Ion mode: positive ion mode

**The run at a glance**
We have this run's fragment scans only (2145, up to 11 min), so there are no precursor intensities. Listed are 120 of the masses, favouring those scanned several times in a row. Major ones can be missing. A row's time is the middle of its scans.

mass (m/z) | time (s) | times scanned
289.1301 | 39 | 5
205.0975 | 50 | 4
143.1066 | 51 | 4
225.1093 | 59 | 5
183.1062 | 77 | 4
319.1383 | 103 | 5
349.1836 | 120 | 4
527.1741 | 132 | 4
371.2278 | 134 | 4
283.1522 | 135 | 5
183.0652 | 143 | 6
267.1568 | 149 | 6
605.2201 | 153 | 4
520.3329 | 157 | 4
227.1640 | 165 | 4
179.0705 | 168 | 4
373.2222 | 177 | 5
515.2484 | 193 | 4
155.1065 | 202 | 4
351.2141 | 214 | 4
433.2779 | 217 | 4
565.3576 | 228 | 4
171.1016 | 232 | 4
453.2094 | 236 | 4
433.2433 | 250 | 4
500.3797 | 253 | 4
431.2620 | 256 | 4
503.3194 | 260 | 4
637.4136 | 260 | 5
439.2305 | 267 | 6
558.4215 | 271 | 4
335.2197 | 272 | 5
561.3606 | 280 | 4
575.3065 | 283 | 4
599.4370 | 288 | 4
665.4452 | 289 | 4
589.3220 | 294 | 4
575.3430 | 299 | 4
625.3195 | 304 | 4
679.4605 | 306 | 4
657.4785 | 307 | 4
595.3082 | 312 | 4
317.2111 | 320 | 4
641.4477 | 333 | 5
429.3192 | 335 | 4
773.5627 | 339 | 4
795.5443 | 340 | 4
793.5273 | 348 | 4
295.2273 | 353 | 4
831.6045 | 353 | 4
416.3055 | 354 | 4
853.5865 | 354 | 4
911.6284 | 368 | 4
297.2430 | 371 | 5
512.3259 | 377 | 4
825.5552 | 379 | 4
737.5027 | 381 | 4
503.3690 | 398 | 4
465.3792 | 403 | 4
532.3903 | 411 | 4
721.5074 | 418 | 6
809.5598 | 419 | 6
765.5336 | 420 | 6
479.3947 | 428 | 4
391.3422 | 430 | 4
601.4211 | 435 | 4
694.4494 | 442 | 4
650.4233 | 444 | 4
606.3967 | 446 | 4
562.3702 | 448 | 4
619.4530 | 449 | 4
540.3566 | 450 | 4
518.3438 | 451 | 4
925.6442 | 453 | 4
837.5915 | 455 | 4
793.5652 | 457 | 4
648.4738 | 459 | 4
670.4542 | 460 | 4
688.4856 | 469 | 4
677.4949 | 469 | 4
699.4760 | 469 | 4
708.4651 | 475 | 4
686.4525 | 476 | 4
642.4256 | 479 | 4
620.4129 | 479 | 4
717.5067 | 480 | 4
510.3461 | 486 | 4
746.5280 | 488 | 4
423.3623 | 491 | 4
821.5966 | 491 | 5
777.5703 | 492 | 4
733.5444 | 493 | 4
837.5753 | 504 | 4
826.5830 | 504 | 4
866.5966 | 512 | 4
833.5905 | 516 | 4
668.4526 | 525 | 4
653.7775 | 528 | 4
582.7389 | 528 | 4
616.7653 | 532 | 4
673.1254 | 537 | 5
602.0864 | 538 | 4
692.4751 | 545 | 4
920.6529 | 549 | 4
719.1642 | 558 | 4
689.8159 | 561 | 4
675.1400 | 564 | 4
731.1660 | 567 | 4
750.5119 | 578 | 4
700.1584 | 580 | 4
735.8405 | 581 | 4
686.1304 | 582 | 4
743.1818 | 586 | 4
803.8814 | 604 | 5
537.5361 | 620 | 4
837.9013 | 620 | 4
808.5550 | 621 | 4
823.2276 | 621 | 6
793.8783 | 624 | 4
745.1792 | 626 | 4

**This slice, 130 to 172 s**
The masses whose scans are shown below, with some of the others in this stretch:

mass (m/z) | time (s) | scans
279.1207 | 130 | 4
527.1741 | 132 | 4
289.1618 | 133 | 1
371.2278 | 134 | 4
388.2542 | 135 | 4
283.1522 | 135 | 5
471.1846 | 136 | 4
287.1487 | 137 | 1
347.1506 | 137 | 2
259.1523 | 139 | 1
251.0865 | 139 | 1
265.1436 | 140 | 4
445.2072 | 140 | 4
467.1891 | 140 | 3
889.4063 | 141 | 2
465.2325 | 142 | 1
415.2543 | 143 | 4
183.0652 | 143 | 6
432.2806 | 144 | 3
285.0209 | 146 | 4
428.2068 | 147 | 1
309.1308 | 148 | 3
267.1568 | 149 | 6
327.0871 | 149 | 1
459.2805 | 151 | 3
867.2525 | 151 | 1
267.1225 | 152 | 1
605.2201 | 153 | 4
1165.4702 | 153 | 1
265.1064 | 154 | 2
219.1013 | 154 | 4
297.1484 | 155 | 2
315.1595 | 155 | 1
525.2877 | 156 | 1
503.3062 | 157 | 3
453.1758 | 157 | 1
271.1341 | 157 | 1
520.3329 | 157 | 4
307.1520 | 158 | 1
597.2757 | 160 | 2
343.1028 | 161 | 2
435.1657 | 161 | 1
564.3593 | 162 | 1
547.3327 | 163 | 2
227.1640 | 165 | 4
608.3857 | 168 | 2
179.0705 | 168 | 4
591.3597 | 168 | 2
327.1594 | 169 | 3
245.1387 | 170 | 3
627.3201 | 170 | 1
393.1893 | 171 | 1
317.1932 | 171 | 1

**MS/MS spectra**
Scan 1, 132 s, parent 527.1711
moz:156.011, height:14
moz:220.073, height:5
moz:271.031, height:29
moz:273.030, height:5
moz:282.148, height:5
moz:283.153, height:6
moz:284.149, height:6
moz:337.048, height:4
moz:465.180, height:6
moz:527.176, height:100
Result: Tentative composition C22H32NaO13+. This scan alone may not settle the call.

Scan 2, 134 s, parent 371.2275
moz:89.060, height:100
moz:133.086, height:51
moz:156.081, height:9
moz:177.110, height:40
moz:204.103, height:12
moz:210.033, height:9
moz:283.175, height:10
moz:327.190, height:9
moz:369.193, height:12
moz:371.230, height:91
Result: By mass alone: 156.081 C11H10N+, 133.086 C6H13O3+, 89.060 C4H9O2+. Formula: undetermined. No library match.

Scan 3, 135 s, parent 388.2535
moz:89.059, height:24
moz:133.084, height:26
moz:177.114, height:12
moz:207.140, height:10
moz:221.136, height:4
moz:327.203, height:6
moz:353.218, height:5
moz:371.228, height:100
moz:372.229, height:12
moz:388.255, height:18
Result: [M+NH4]+ of C16H34O9, probably Octaethylene glycol, OCCOCCOCCOCCOCCOCCOCCOCCO. This scan alone may not settle the call. (p = 0.78).
Peaks: 89.059: C4H9O2+ (*CCOCCO); 177.114: C11H15NO+•; 353.218: C16H33O8+ (H2O + NH3 lost); 371.228: C16H35O9+ (NH3 lost); 388.255: C16H38NO9+ precursor
Structure candidates for C16H34O9 [M+NH4]+, most likely first: Octaethylene glycol, OCCOCCOCCOCCOCCOCCOCCOCCO (78%); none of these (22%)

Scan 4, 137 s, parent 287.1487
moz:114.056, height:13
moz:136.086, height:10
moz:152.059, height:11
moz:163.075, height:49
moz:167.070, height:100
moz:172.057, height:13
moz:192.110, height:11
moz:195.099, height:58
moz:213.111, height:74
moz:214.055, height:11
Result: Tentative composition C14H23O6+. (p = 0.83).
Peaks: 167.070: C9H11O3+; 213.111: C11H17O4+ (C3H6O2 lost)
Structure candidates for C14H22O6 [M+H]+, most likely first: diethyl 1,4-dioxaspiro[4.5]decane-2,3-dicarboxylate, CCOC(=O)C1OC2(CCCCC2)OC1C(=O)OCC (15%); CCOC(=O)C1C(=O)CC(C)(O)C(C(=O)OCC)C1C (5%); COc1cc(CCCO)cc(OC)c1OC(CO)CO (4%); none of these (76%)

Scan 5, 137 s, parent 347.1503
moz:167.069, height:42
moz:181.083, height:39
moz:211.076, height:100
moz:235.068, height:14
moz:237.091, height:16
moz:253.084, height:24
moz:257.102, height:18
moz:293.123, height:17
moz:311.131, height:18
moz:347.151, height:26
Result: Tentative composition C19H23O6+. This scan alone may not settle the call.

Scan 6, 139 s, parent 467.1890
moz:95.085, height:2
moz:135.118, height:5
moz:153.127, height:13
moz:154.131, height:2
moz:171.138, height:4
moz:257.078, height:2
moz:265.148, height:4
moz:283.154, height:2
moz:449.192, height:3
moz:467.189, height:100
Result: Tentative composition C21H32NaO10+. This scan alone may not settle the call.

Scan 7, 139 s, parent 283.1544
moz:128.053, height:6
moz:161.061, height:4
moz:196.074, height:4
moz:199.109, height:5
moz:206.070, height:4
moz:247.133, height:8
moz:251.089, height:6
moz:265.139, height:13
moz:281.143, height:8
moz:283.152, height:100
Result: Precursor loses 2 H2O to 247.133. Formula: undetermined. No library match.

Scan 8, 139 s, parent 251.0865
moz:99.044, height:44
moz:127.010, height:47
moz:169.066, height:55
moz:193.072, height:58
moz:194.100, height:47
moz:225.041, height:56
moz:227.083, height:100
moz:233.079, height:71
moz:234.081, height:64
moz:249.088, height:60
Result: By mass alone: 99.044 C5H7O2+. Formula: undetermined. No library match.

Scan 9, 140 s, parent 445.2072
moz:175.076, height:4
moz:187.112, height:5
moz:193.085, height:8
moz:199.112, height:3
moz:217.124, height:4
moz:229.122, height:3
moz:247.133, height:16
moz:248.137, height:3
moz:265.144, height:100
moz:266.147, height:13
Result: [M+H]+ of C21H32O10; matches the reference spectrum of C12(C)CC(OC3OC(CO)C(O)C(O)C3O)CC(C)(CO1)C2(O)C=CC(C)=CC(=O)O. Regioisomers cannot be ruled out by MS2.
Peaks: 187.112: C13H15O+; 193.085: C11H13O3+; 199.112: C14H15O+; 229.122: C15H17O2+; 247.133: C15H19O3+; 265.144: C15H21O4+

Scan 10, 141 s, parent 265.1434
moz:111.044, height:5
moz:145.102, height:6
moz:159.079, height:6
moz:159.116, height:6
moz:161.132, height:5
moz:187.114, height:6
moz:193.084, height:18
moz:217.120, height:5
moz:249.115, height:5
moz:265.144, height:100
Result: Composition C15H21O4+; not identified further. This scan alone may not settle the call.

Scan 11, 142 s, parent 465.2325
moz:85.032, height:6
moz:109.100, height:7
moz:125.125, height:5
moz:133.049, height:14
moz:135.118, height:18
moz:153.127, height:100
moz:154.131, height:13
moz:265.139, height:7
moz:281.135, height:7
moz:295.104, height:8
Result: Likely formula C21H36O11 ([M+H]+, ion C21H37O11+). (p = 0.82).
Peaks: 109.100: C8H13+; 133.049: C5H9O4+; 153.127: C10H17O+

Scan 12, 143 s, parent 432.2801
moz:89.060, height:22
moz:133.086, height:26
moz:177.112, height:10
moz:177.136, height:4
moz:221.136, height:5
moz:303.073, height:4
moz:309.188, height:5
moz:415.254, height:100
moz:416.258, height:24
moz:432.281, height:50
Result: [M+NH4]+ of C18H38O10, probably Nonaethylene glycol, OCCOCCOCCOCCOCCOCCOCCOCCOCCO. (p = 0.83). Class: Organooxygen compounds.
Peaks: 89.060: C4H9O2+ (*CCOCCO); 133.086: C6H13O3+ (*CCOCCOCCO); 177.112: C8H17O4+ (*CCOCCOCCOCCO); 415.254: C18H39O10+ (NH3 lost); 432.281: C18H42NO10+ precursor
Structure candidates for C18H38O10 [M+NH4]+, most likely first: Nonaethylene glycol, OCCOCCOCCOCCOCCOCCOCCOCCOCCO (83%); none of these (17%)

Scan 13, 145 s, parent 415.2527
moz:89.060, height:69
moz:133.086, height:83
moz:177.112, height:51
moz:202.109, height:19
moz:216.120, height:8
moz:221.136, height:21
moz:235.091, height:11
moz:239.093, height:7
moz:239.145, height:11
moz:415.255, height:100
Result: Comes out with scan 12, and the two masses fit one molecule, C18H38O10, as [M+NH4]+ there and [M+H]+ here. [M+H]+ of C18H38O10, probably Nonaethylene glycol, OCCOCCOCCOCCOCCOCCOCCOCCOCCO. This scan alone may not settle the call. (p = 0.77).
Peaks: 89.060: C4H9O2+ (*CCOCCO); 133.086: C6H13O3+ (*CCOCCOCCO); 177.112: C8H17O4+ (*CCOCCOCCOCCO); 415.255: C18H39O10+ precursor
Structure candidates for C18H38O10 [M+H]+, most likely first: Nonaethylene glycol, OCCOCCOCCOCCOCCOCCOCCOCCOCCO (77%); OCCOCCOCCOCC(COCCO)COCCOCCOCCO (3%); none of these (20%)

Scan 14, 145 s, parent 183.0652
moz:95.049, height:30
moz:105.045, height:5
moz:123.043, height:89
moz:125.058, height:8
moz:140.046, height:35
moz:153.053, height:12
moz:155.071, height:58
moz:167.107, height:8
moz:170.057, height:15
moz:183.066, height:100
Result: Likely formula C9H10O4 ([M+H]+, ion C9H11O4+). This scan alone may not settle the call. (p = 0.92).
Peaks: 95.049: C6H7O+ (C3H4O3 lost); 123.043: C7H7O2+ (C2H4O2 lost); 140.046: C7H8O3+•; 155.071: C8H11O3+ (CO lost); 170.057: C8H10O4+•; 183.066: C9H11O4+ precursor
Structure candidates for C9H10O4 [M+H]+, most likely first: Syringaldehyde, COc1cc(C=O)cc(OC)c1O (26%); 5-hydroxy-2,4-dimethoxybenzaldehyde, COc1cc(OC)c(C=O)cc1O (3%); 4-hydroxy-2,5-dimethoxybenzaldehyde, COc1cc(C=O)c(OC)cc1O (3%); none of these (68%)

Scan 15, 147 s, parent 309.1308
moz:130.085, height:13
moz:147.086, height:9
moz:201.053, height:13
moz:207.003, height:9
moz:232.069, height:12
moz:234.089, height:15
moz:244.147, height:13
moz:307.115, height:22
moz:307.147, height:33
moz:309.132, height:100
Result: Tentative composition C14H22NaO6+. This scan alone may not settle the call.

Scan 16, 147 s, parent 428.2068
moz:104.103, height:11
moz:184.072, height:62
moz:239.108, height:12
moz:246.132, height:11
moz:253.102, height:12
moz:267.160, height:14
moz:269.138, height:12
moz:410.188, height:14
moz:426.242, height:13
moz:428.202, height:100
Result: Formula: undetermined. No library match.

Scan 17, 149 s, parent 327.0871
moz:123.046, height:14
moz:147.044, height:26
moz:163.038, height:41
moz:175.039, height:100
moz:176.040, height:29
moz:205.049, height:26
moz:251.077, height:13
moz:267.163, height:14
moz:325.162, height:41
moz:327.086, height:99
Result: Tentative composition C18H15O6+. (p = 0.82).
Peaks: 147.044: C9H7O2+; 163.038: C9H7O3+; 175.039: C10H7O3+; 205.049: C11H9O4+; 327.086: C18H15O6+ precursor

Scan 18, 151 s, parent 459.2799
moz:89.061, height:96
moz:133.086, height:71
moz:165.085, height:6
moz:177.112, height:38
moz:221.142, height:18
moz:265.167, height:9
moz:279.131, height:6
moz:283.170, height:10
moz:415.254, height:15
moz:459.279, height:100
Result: [M+H]+ of C20H42O11, probably decaethylene glycol, OCCOCCOCCOCCOCCOCCOCCOCCOCCOCCO. (p = 0.82). Class: Organooxygen compounds.
Peaks: 89.061: C4H9O2+ (*CCOCCO); 133.086: C6H13O3+ (*CCOCCOCCO); 177.112: C8H17O4+ (*CCOCCOCCOCCO); 415.254: C18H39O10+ (C2H4O lost); 459.279: C20H43O11+ precursor
Structure candidates for C20H42O11 [M+H]+, most likely first: decaethylene glycol, OCCOCCOCCOCCOCCOCCOCCOCCOCCOCCO (82%); none of these (18%)

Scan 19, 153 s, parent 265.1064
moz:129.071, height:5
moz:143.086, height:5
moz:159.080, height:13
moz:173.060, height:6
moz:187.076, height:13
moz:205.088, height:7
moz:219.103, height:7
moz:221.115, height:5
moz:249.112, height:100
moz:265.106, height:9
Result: Tentative composition C14H17O5+. This scan alone may not settle the call.

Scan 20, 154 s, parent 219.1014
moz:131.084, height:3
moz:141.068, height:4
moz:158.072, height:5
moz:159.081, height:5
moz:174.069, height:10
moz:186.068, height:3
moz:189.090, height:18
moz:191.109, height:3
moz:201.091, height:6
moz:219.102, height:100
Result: Likely formula C13H16O4 ([M+H-H2O]+, ion C13H15O3+). This scan alone may not settle the call. (p = 0.87).
Peaks: 131.084: C10H11+ (C3H4O3 lost); 158.072: C11H10O+•; 159.081: C11H11O+ (C2H4O2 lost); 189.090: C12H13O2+ (CH2O lost); 201.091: C13H13O2+ (H2O lost); 219.102: C13H15O3+ precursor
Structure candidates for C13H16O4 [M+H-H2O]+, most likely first: COc1cc(C2OCC3COCC32)ccc1O (22%); COc1cc(C23COCC2COC3)ccc1O (6%); CC(=O)c1ccc2c(c1)C(O)C(C(C)(C)O)O2 (6%); none of these (66%)

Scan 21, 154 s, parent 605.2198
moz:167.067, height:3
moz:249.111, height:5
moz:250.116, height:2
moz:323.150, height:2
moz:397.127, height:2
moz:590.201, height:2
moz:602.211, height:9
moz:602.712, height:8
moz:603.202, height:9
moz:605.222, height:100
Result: Tentative composition C28H38NaO13+.

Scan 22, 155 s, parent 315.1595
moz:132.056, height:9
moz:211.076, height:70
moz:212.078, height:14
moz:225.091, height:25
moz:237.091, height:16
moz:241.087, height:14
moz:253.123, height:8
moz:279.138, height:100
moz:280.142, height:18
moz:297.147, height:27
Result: Tentative composition C19H23O4+. This scan alone may not settle the call.

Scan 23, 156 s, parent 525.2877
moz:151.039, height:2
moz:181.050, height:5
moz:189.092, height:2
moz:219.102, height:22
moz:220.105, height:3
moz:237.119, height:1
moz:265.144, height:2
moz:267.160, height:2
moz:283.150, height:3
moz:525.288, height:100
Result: [M+Na]+ of C22H46O12, probably undecaethylene glycol, OCCOCCOCCOCCOCCOCCOCCOCCOCCOCCOCCO. This ion alone may not settle the call. (p = 0.80).
Peaks: 151.039: C8H7O3+; 181.050: C9H9O4+; 189.092: C12H13O2+; 219.102: C13H15O3+; 265.144: C15H21O4+; 525.288: C22H46NaO12+ precursor

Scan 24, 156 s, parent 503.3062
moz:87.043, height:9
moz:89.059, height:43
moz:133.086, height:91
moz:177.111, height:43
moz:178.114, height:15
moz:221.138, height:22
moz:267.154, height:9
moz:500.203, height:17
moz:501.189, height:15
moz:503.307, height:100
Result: Elutes with scan 23, and together they fit one molecule, C22H46O12, as [M+Na]+ there and [M+H]+ here. [M+H]+ of C22H46O12, probably undecaethylene glycol, OCCOCCOCCOCCOCCOCCOCCOCCOCCOCCOCCO. (p = 0.83). Class: Organooxygen compounds.
Peaks: 87.043: C4H7O2+; 89.059: C4H9O2+ (*CCOCCO); 133.086: C6H13O3+ (*CCOCCOCCO); 177.111: C8H17O4+ (*CCOCCOCCOCCO); 221.138: C10H21O5+ (*CCOCCOCCOCCOCCO); 503.307: C22H47O12+ precursor
Structure candidates for C22H46O12 [M+H]+, most likely first: undecaethylene glycol, OCCOCCOCCOCCOCCOCCOCCOCCOCCOCCOCCO (83%); none of these (17%)

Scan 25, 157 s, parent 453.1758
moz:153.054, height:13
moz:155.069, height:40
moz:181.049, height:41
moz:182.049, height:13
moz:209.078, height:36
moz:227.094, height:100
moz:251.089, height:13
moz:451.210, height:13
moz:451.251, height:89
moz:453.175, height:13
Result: Tentative composition C22H29O10+. This scan alone may not settle the call. Much of the strong signal is not assigned to this ion.

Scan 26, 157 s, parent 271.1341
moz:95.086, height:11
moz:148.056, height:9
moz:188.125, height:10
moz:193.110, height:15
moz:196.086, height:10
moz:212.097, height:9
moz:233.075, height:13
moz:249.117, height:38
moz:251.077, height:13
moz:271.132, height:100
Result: Tentative composition C17H19O3+. This scan alone may not settle the call.

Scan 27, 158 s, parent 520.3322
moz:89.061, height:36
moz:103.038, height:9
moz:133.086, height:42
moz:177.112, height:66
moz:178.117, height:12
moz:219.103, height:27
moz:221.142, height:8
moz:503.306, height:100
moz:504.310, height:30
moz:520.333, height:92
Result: Comes out with scan 23, and the two masses fit one molecule, C22H46O12, as [M+Na]+ there and [M+NH4]+ here. [M+NH4]+ of C22H46O12, probably undecaethylene glycol, OCCOCCOCCOCCOCCOCCOCCOCCOCCOCCOCCO. This scan alone may not settle the call. (p = 0.85).
Peaks: 103.038: C4H7O3+; 133.086: C6H13O3+ (*CCOCCOCCO); 177.112: C8H17O4+ (*CCOCCOCCOCCO); 503.306: C22H47O12+ (NH3 lost); 520.333: C22H50NO12+ precursor
Structure candidates for C22H46O12 [M+NH4]+, most likely first: undecaethylene glycol, OCCOCCOCCOCCOCCOCCOCCOCCOCCOCCOCCO (85%); none of these (15%)

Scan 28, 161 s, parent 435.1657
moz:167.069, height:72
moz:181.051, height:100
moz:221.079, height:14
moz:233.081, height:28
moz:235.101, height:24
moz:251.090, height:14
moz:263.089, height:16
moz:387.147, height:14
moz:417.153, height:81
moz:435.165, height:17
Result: Likely formula C22H26O9 ([M+H]+, ion C22H27O9+). (p = 0.85). Class: Furanoid lignans. This scan alone may not settle the call.
Peaks: 167.069: C9H11O3+; 233.081: C13H13O4+; 251.090: C13H15O5+; 417.153: C22H25O8+ (H2O lost); 435.165: C22H27O9+ precursor
Structure candidates for C22H26O9 [M+H]+, most likely first: Ciwujiatone, COc1cc(C(=O)C2COC(c3cc(OC)c(O)c(OC)c3)C2CO)cc(OC)c1O (36%); none of these (64%)

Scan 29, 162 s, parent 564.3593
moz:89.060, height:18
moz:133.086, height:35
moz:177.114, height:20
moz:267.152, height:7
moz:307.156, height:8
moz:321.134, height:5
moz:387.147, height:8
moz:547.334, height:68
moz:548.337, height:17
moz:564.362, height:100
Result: By mass alone: 133.086 C6H13O3+, 89.060 C4H9O2+. Formula: undetermined. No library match.

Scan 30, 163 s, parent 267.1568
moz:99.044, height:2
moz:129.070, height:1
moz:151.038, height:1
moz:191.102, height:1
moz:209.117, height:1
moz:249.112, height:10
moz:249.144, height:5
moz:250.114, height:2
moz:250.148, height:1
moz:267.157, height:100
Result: Tentative composition C13H24NaO4+. This scan alone may not settle the call.

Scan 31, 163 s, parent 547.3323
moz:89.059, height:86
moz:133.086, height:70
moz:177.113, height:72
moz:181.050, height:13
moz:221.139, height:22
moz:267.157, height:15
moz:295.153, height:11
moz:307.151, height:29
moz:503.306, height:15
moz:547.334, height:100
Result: [M+H]+ of C24H50O13; best candidate, uncertain: dodecaethylene glycol, OCCOCCOCCOCCOCCOCCOCCOCCOCCOCCOCCOCCO. (p = 0.64).
Peaks: 89.059: C4H9O2+; 133.086: C6H13O3+; 181.050: C9H9O4+; 221.139: C10H21O5+; 295.153: C16H23O5+; 503.306: C22H47O12+ (C2H4O lost); 547.334: C24H51O13+ precursor
Structure candidates for C24H50O13 [M+H]+, most likely first: dodecaethylene glycol, OCCOCCOCCOCCOCCOCCOCCOCCOCCOCCOCCOCCO (64%); none of these (36%)

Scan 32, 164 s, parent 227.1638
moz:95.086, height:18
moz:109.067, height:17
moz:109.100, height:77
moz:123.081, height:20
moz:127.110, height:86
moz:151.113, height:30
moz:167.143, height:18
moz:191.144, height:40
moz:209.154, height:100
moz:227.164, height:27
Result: Composition C13H23O3+; not identified further. This scan alone may not settle the call.

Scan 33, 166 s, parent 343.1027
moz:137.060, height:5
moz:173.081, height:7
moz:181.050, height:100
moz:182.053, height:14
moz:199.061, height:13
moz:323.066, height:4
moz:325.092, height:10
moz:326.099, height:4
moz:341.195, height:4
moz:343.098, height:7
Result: Likely formula C15H18O9 ([M+H]+, ion C15H19O9+). This scan alone may not settle the call. (p = 0.76).
Peaks: 137.060: C8H9O2+; 173.081: C8H13O4+; 181.050: C9H9O4+; 325.092: C15H17O8+ (H2O lost); 343.098: C15H19O9+ precursor

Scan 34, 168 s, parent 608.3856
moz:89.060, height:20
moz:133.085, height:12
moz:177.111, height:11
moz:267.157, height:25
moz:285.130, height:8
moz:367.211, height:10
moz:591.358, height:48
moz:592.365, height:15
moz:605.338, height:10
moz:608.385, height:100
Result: Composition C26H58NO14+; not identified further. This scan alone may not settle the call.

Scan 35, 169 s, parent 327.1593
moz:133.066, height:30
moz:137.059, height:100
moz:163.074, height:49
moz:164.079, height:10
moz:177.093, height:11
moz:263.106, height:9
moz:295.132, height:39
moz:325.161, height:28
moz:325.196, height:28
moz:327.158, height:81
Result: Composition C20H23O4+; not identified further. This scan alone may not settle the call.

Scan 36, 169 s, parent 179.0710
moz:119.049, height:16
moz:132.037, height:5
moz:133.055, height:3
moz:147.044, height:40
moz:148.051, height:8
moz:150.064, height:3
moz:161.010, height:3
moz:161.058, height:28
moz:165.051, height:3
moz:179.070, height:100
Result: [M+H]+ of C10H10O3; best candidate, uncertain: Coniferyl aldehyde, COc1cc(C=CC=O)ccc1O. This scan alone may not settle the call. (p = 0.65).
Peaks: 119.049: C8H7O+ (C2H4O2 lost); 147.044: C9H7O2+ (CH4O lost); 148.051: C9H8O2+•; 179.070: C10H11O3+ precursor
Structure candidates for C10H10O3 [M+H]+, most likely first: Coniferyl aldehyde, COc1cc(C=CC=O)ccc1O (65%); 3-(3-hydroxy-4-methoxyphenyl)prop-2-enal, COc1ccc(C=CC=O)cc1O (4%); none of these (31%)

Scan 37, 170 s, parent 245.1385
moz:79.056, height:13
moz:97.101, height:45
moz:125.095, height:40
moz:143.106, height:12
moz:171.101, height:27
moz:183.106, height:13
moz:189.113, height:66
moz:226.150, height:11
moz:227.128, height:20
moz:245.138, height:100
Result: Tentative composition C12H21O5+.

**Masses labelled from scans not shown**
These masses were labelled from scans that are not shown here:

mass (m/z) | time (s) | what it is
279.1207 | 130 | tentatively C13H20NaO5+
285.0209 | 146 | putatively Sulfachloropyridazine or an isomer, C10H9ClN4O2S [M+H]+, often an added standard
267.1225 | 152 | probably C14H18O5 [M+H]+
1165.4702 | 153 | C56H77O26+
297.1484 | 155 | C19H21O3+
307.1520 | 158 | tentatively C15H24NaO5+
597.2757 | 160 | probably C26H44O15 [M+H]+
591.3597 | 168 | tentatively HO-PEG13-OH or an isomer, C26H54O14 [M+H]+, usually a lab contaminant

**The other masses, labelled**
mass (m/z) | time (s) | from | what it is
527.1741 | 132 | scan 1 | tentatively C22H32NaO13+
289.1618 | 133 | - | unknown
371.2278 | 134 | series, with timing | probably [M+H]+ of the molecule that gives 388.2542 (likely Octaethylene glycol), usually a lab contaminant
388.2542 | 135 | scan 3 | likely Octaethylene glycol, C16H34O9 [M+NH4]+, usually a lab contaminant
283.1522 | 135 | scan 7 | unknown
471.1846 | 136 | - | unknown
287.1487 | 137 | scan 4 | tentatively C14H23O6+
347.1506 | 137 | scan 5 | tentatively C19H23O6+
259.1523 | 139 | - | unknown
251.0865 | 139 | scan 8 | unknown
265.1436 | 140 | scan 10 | probably C15H21O4+
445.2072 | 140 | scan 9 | putatively CC(C=CC1(O)C2(C)COC1(C)CC(OC1OC(CO)C(O)C(O)C1O)C2)=CC(=O)O or an isomer, C21H32O10 [M+H]+
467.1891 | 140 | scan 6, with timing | probably [M+Na]+ of the molecule that gives 445.2072 (C21H32O10)
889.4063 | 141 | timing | probably [2M+H]+ of the molecule that gives 445.2072 (C21H32O10)
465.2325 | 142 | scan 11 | probably C21H36O11 [M+H]+
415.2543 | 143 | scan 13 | likely Nonaethylene glycol, C18H38O10 [M+H]+, usually a lab contaminant
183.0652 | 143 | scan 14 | probably C9H10O4 [M+H]+
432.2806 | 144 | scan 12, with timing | probably [M+NH4]+ of the molecule that gives 415.2543 (likely Nonaethylene glycol), usually a lab contaminant
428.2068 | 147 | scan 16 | unknown
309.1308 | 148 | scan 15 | tentatively C14H22NaO6+
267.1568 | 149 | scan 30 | tentatively C13H24NaO4+
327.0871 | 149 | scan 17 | tentatively C18H15O6+
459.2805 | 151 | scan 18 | likely decaethylene glycol, C20H42O11 [M+H]+, usually a lab contaminant
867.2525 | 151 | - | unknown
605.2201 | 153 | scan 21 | tentatively C28H38NaO13+
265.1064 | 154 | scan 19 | tentatively C14H17O5+
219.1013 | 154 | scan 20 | probably C13H16O4 [M+H-H2O]+
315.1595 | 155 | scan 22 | tentatively C19H23O4+
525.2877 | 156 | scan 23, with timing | probably [M+Na]+ of the molecule that gives 503.3062 (likely undecaethylene glycol), usually a lab contaminant
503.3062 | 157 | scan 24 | likely undecaethylene glycol, C22H46O12 [M+H]+, usually a lab contaminant
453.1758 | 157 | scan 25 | tentatively C22H29O10+ (the spectrum may be mixed)
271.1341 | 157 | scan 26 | tentatively C17H19O3+
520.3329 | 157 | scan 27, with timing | probably [M+NH4]+ of the molecule that gives 503.3062 (likely undecaethylene glycol), usually a lab contaminant
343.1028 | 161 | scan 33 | probably C15H18O9 [M+H]+
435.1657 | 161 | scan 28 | probably C22H26O9 [M+H]+
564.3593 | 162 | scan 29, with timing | probably [M+NH4]+ of the molecule that gives 547.3327 (tentatively dodecaethylene glycol), usually a lab contaminant
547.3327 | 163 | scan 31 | tentatively dodecaethylene glycol, C24H50O13 [M+H]+, usually a lab contaminant
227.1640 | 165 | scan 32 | probably C13H23O3+
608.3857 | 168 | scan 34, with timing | probably [M+NH4]+ of the molecule that gives 591.3597 (tentatively HO-PEG13-OH or an isomer), usually a lab contaminant
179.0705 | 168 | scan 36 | tentatively Coniferyl aldehyde, C10H10O3 [M+H]+
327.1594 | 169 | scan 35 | probably C20H23O4+
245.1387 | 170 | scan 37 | tentatively C12H21O5+
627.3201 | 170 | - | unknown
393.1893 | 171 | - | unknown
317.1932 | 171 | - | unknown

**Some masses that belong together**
- At 135 s, 2 masses probably come from one molecule, likely Octaethylene glycol (C16H34O9), usually a lab contaminant: 388.2542 [M+NH4]+ and 371.2278 [M+H]+.
- At 140 s, 3 masses probably come from one molecule, putatively CC(C=CC1(O)C2(C)COC1(C)CC(OC1OC(CO)C(O)C(O)C1O)C2)=CC(=O)O or an isomer (C21H32O10): 445.2072 [M+H]+, 467.1891 [M+Na]+ and 889.4063 [2M+H]+.
- At 143 s, 2 masses probably come from one molecule, likely Nonaethylene glycol (C18H38O10), usually a lab contaminant: 415.2543 [M+H]+ and 432.2806 [M+NH4]+.
- At 157 s, 3 masses probably come from one molecule, likely undecaethylene glycol (C22H46O12), usually a lab contaminant: 503.3062 [M+H]+, 525.2877 [M+Na]+ and 520.3329 [M+NH4]+.
- At 163 s, 2 masses probably come from one molecule, tentatively dodecaethylene glycol (C24H50O13), usually a lab contaminant: 547.3327 [M+H]+ and 564.3593 [M+NH4]+.
- At 168 s, 2 masses probably come from one molecule, tentatively HO-PEG13-OH or an isomer (C26H54O14), usually a lab contaminant: 591.3597 [M+H]+ and 608.3857 [M+NH4]+.